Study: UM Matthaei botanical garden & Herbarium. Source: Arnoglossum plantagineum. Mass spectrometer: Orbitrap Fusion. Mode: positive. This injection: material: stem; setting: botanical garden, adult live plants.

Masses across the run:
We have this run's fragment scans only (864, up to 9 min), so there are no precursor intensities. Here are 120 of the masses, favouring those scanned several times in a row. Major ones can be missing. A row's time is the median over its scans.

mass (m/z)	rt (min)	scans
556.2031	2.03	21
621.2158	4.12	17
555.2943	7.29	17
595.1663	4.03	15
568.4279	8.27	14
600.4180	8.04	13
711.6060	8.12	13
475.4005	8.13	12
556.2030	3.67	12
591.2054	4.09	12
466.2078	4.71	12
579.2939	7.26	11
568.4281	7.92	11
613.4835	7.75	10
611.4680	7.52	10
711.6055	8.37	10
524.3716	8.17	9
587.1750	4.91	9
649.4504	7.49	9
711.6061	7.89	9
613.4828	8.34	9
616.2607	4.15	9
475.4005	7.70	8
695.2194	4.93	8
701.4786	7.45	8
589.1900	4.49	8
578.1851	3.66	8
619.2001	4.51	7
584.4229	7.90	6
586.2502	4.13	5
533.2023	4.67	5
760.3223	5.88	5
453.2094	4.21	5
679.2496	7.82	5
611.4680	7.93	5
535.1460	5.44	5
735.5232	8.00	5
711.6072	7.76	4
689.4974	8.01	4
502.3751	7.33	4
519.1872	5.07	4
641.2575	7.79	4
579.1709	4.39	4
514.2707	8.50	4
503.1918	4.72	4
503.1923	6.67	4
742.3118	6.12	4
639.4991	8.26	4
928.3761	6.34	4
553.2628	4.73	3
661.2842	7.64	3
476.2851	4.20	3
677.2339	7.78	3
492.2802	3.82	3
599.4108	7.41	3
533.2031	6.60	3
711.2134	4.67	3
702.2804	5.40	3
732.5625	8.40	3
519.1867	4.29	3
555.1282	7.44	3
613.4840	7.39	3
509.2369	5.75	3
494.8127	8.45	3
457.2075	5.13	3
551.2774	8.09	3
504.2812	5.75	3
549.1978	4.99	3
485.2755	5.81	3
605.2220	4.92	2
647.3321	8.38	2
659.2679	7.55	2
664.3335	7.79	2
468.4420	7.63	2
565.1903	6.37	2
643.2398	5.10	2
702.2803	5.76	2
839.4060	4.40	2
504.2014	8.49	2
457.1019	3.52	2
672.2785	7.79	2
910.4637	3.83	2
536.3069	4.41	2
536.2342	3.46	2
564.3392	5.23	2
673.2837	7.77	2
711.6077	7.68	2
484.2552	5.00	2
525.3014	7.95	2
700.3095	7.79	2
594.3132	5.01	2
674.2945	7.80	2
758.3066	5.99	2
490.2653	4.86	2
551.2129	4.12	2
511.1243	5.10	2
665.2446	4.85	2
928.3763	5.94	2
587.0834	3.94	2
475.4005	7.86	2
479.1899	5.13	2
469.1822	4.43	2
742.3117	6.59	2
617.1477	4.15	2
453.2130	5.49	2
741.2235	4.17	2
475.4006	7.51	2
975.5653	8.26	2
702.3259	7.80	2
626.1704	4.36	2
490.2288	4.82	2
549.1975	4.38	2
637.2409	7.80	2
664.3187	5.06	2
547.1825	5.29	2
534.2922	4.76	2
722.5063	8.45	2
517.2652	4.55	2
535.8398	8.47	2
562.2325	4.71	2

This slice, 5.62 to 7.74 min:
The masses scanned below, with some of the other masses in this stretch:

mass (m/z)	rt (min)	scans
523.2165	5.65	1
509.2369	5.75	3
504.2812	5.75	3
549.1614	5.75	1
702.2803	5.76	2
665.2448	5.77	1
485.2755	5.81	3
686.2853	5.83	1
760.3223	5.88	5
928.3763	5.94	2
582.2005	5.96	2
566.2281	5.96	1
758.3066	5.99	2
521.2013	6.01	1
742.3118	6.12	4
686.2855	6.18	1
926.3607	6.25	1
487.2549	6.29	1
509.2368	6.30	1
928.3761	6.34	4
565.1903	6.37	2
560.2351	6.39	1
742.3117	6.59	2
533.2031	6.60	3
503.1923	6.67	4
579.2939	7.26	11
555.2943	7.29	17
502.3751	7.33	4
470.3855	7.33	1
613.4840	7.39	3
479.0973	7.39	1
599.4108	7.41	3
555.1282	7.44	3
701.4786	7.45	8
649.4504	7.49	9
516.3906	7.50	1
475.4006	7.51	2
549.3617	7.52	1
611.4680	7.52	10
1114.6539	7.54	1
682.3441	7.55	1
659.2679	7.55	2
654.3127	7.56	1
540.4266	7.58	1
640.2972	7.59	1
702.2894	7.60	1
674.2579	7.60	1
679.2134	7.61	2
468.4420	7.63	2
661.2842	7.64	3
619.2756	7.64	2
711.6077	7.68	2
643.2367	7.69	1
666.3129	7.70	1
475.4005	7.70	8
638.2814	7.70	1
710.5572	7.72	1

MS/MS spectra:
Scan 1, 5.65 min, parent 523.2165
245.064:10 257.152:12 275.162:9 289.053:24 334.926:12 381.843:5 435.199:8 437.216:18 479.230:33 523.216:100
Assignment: Losses from the precursor: C3H2O3 to 437.216. C24H36NaO11+; most likely C24H36O11 as [M+Na]+. No structure assigned. Likely class: Prenol lipids.

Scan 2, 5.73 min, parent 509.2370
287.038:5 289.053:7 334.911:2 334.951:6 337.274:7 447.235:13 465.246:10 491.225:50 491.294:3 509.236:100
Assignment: C24H38NaO10+; most likely C24H38O10 as [M+Na]+. No structure assigned.

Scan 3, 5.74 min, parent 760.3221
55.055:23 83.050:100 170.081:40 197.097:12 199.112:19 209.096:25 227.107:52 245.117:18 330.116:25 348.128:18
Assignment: Low-mass fragments fit 83.050 C5H7O+, 55.055 C4H7+.

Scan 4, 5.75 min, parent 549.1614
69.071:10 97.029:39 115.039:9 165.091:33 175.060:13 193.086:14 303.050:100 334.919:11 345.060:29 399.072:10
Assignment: C26H29O13+; most likely C26H28O13 as [M+H]+. No structure assigned. This scan alone may not settle the call.

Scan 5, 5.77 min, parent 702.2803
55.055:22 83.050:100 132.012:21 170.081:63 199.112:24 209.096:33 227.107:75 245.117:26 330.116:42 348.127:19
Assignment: Low-mass fragments fit 83.050 C5H7O+, 55.055 C4H7+. Candidate ion formulas, none certain: C32H48NO14S+ 0.54.

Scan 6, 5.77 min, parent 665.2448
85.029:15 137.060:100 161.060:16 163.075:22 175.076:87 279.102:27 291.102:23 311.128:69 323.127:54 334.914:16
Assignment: [M+H-H2O]+ of C32H42O16; a weak lead is COc1cc(C2Oc3c(OC)cc(C=CCOC4OC(CO)C(O)C(O)C4O)cc3C2CO)ccc1OC1OC(CO)C(O)C(O)C1O or something close to it.

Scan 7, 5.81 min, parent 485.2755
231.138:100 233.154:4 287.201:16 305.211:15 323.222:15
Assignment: Losses from the precursor: C6H10O5 to 323.222, C6H12O6 to 305.211. Candidate ion formulas, none certain: C25H41O9+ 0.73; C26H37N4O5+ 0.10; C26H45O4S2+ 0.08.

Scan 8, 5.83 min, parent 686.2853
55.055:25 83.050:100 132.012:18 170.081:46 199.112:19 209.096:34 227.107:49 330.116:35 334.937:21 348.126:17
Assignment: Low-mass fragments fit 83.050 C5H7O+, 55.055 C4H7+.

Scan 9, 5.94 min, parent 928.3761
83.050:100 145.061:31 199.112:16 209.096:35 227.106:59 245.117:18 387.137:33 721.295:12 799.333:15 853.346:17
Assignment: Losses from the precursor: C2H5NO2 to 853.346, C5H7NO3 to 799.333. Best ion formula, uncertain: C41H63NNaO21+. Another ion of the same compound would help confirm this.

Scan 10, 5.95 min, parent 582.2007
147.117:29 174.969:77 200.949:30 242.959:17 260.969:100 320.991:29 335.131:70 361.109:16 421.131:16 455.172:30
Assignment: Low-mass fragments fit 147.117 C11H15+. Candidate ion formulas, none certain: C27H36NO11S+ 0.12.

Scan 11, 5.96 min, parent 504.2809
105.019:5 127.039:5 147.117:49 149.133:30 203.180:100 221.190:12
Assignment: This mass peaks at the same time as that of scan 2, and the two masses fit one molecule, C24H38O10, as [M+Na]+ there and [M+NH4]+ here. That would make the ion C24H42NO10+.

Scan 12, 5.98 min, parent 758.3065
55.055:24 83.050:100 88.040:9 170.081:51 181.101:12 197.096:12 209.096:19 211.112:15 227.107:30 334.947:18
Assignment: Low-mass fragments fit 170.081 C8H12NO3+, 88.040 C3H6NO2+, 83.050 C5H7O+, 55.055 C4H7+. Candidate ion formulas, none certain: C31H52NO20+ 0.69.

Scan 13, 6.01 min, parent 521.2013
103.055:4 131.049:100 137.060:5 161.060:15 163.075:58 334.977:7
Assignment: Ion formula C26H33O11+; adduct and structure open.

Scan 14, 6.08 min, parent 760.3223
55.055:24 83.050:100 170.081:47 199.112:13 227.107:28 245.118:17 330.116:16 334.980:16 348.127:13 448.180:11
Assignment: Low-mass fragments fit 83.050 C5H7O+, 55.055 C4H7+.

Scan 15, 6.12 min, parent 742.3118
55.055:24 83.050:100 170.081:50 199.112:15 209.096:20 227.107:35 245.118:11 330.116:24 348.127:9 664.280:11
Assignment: Low-mass fragments fit 83.050 C5H7O+, 55.055 C4H7+.

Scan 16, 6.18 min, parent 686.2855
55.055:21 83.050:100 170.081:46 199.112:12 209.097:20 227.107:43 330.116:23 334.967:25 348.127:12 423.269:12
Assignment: Low-mass fragments fit 170.081 C8H12NO3+, 83.050 C5H7O+, 55.055 C4H7+.

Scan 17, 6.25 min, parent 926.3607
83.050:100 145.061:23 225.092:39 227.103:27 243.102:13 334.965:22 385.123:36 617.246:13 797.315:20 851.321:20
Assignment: Low-mass fragments fit 145.061 C5H9N2O3+, 83.050 C5H7O+.

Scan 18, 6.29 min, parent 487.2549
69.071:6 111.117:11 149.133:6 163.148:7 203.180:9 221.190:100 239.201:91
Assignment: Best ion formula, uncertain: C24H39O10+. Another ion of the same compound would help confirm this.

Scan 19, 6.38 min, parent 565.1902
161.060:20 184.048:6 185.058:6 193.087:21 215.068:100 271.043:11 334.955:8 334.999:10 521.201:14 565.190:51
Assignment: C25H34NaO13+; most likely C25H34O13 as [M+Na]+. No structure assigned.
Structure candidates for C25H34O13 [M+Na]+, most likely first: 0.16 COc1cc(C=CCOC(=O)CC(C)C)cc(OC)c1OC1OC(COC(=O)CC(=O)O)C(O)C(O)C1O (in silico) | 0.84 none of these

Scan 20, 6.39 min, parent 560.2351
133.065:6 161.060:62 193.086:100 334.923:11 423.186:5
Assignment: Comes out with scan 19, and the two masses fit one molecule, C25H34O13, as [M+Na]+ there and [M+NH4]+ here. That would make the ion C25H38NO13+.

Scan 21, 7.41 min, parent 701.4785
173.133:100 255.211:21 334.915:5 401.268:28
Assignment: C45H65O6+; most likely C45H64O6 as [M+H]+. No structure assigned. Likely class: Prenol lipids.
Structure candidates for C45H64O6 [M+H]+, most likely first: 0.49 CC(C)c1ccc2c(c1)CCC1C(C)(C(=O)OCC(CO)(CO)COC(=O)C3(C)CCCC4(C)c5ccc(C(C)C)cc5CCC34)CCCC21C | 0.08 CC(C)c1ccc2c(c1)CCC1CC(C)(C(=O)OCC(CO)(CO)COC(=O)C3(C)CCC4(C)c5ccc(C(C)C)cc5CCC4C3)CCC21C | 0.04 CC(C)c1ccc2c(c1)CCC1C(C)C(C(=O)OCC(CO)(CO)COC(=O)C3(C)CCCC4(C)c5ccc(C(C)C)cc5CCC34)CCC21C | 0.39 none of these

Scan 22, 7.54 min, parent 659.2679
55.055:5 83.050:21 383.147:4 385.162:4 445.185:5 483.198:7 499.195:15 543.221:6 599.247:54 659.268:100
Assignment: C32H44NaO13+; most likely C32H44O13 as [M+Na]+. No structure assigned.

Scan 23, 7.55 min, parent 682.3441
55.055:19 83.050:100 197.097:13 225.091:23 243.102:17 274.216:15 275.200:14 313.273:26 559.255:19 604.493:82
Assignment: Best ion formula, uncertain: C34H52NO13+.

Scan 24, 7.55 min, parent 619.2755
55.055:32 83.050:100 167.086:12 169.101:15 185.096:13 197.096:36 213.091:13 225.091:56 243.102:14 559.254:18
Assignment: Losses from the precursor: C2H4O2 to 559.254. C32H43O12+; most likely C32H42O12 as [M+H]+. No structure assigned.

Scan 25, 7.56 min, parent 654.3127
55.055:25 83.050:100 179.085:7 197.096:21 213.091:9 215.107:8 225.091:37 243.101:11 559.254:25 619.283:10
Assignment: Elutes with scan 22, and together they fit one molecule, C32H44O13, as [M+Na]+ there and [M+NH4]+ here. So this ion is probably C32H48NO13+.

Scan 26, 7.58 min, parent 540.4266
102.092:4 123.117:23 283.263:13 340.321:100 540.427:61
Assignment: Ion formula C31H58NO6+; adduct and structure open. Likely class: Fatty Acyls.

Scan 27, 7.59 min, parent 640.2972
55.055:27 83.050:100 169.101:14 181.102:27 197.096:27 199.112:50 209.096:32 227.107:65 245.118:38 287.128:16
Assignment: C31H46NO13+; most likely C31H42O13 as [M+NH4]+. No structure assigned. Likely class: Prenol lipids.

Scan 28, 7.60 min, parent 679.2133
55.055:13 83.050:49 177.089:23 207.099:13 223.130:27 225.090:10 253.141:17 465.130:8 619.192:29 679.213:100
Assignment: Losses from the precursor: C2H4O2 to 619.192. Low-mass fragments fit 83.050 C5H7O+, 55.055 C4H7+.

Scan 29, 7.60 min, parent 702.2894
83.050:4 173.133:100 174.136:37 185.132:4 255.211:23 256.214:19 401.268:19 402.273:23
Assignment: Low-mass fragments fit 173.133 C13H17+.

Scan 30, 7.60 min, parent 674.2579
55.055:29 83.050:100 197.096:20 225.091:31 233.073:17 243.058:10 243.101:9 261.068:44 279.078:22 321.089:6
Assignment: Low-mass fragments fit 83.050 C5H7O+, 55.055 C4H7+. Candidate ion formulas, none certain: C30H45NO14P+ 0.13.

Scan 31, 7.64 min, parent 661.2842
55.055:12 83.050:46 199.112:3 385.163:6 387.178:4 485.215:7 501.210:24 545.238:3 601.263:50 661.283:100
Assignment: C32H46NaO13+; most likely C32H46O13 as [M+Na]+. No structure assigned.

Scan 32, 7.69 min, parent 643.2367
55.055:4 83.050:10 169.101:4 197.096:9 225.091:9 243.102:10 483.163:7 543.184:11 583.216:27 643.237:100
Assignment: C31H40NaO13+; most likely C31H40O13 as [M+Na]+. No structure assigned. Likely class: Prenol lipids.

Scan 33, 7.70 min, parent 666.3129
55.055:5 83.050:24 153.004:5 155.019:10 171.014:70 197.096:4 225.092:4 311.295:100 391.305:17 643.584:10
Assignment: Low-mass fragments fit 83.050 C5H7O+, 55.055 C4H7+. Candidate ion formulas, none certain: C33H48NO13+ 0.46.

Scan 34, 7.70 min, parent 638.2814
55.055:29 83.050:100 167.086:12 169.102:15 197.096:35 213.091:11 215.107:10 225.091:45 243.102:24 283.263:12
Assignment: Elutes with scan 32, and the two masses fit one molecule, C31H40O13, as [M+Na]+ there and [M+NH4]+ here. So this ion is probably C31H44NO13+.

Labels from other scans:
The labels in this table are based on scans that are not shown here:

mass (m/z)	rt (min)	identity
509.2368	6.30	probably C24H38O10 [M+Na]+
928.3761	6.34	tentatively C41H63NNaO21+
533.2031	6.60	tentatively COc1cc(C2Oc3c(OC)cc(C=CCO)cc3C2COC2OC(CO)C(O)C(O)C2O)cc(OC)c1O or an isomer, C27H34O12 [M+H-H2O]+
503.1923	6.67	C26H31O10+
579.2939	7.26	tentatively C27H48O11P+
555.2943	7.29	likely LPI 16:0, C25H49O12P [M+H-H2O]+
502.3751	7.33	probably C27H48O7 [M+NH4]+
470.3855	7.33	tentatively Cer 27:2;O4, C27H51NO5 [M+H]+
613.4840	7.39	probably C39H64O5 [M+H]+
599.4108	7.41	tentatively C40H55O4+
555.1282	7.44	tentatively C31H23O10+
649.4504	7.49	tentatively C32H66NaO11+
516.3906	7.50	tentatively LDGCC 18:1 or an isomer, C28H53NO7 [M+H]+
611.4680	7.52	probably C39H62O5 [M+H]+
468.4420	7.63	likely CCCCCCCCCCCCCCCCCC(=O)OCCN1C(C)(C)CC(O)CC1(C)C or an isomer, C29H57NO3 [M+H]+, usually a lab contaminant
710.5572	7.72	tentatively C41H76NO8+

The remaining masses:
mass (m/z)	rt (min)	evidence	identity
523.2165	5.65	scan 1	probably C24H36O11 [M+Na]+
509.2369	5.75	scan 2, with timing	probably [M+Na]+ of the molecule that gives 504.2812 (C24H38O10)
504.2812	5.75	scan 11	probably C24H38O10 [M+NH4]+
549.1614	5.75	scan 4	probably C26H28O13 [M+H]+
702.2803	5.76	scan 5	unknown
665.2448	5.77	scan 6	tentatively COc1cc(C2Oc3c(OC)cc(C=CCOC4OC(CO)C(O)C(O)C4O)cc3C2CO)ccc1OC1OC(CO)C(O)C(O)C1O or an isomer, C32H42O16 [M+H-H2O]+
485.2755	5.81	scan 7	unknown
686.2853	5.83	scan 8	unknown
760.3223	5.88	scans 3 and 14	unknown
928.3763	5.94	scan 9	tentatively C41H63NNaO21+
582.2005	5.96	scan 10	unknown
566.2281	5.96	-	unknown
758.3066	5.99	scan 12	unknown
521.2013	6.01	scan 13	C26H33O11+
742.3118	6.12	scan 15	unknown
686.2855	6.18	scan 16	unknown
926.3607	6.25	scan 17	unknown
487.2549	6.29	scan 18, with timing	probably [M+H]+ of the molecule that gives 509.2368 (C24H38O10)
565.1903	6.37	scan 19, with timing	probably [M+Na]+ of the molecule that gives 560.2351 (C25H34O13)
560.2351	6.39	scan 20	probably C25H34O13 [M+NH4]+
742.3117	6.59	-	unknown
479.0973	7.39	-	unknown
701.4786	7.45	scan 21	probably C45H64O6 [M+H]+
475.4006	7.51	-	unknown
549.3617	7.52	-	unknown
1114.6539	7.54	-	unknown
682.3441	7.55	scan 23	tentatively C34H52NO13+
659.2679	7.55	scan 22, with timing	probably [M+Na]+ of the molecule that gives 654.3127 (C32H44O13)
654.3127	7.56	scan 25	probably C32H44O13 [M+NH4]+
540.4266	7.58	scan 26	C31H58NO6+
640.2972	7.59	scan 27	probably C31H42O13 [M+NH4]+
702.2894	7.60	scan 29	unknown
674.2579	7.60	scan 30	unknown
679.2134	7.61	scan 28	unknown
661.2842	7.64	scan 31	probably C32H46O13 [M+Na]+
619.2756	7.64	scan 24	probably C32H42O12 [M+H]+
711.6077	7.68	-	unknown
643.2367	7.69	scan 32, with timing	probably [M+Na]+ of the molecule that gives 638.2814 (C31H40O13)
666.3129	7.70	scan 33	unknown
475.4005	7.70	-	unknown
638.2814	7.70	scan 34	probably C31H40O13 [M+NH4]+

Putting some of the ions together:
- At 5.75 min, 2 masses probably come from one molecule, C24H38O10: 504.2812 [M+NH4]+ and 509.2369 [M+Na]+.
- At 6.30 min, 2 masses probably come from one molecule, C24H38O10: 509.2368 [M+Na]+ and 487.2549 [M+H]+.
- At 6.39 min, 2 masses probably come from one molecule, C25H34O13: 560.2351 [M+NH4]+ and 565.1903 [M+Na]+.
- At 7.56 min, 2 masses probably come from one molecule, C32H44O13: 654.3127 [M+NH4]+ and 659.2679 [M+Na]+.
- At 7.70 min, 2 masses probably come from one molecule, C31H40O13: 638.2814 [M+NH4]+ and 643.2367 [M+Na]+.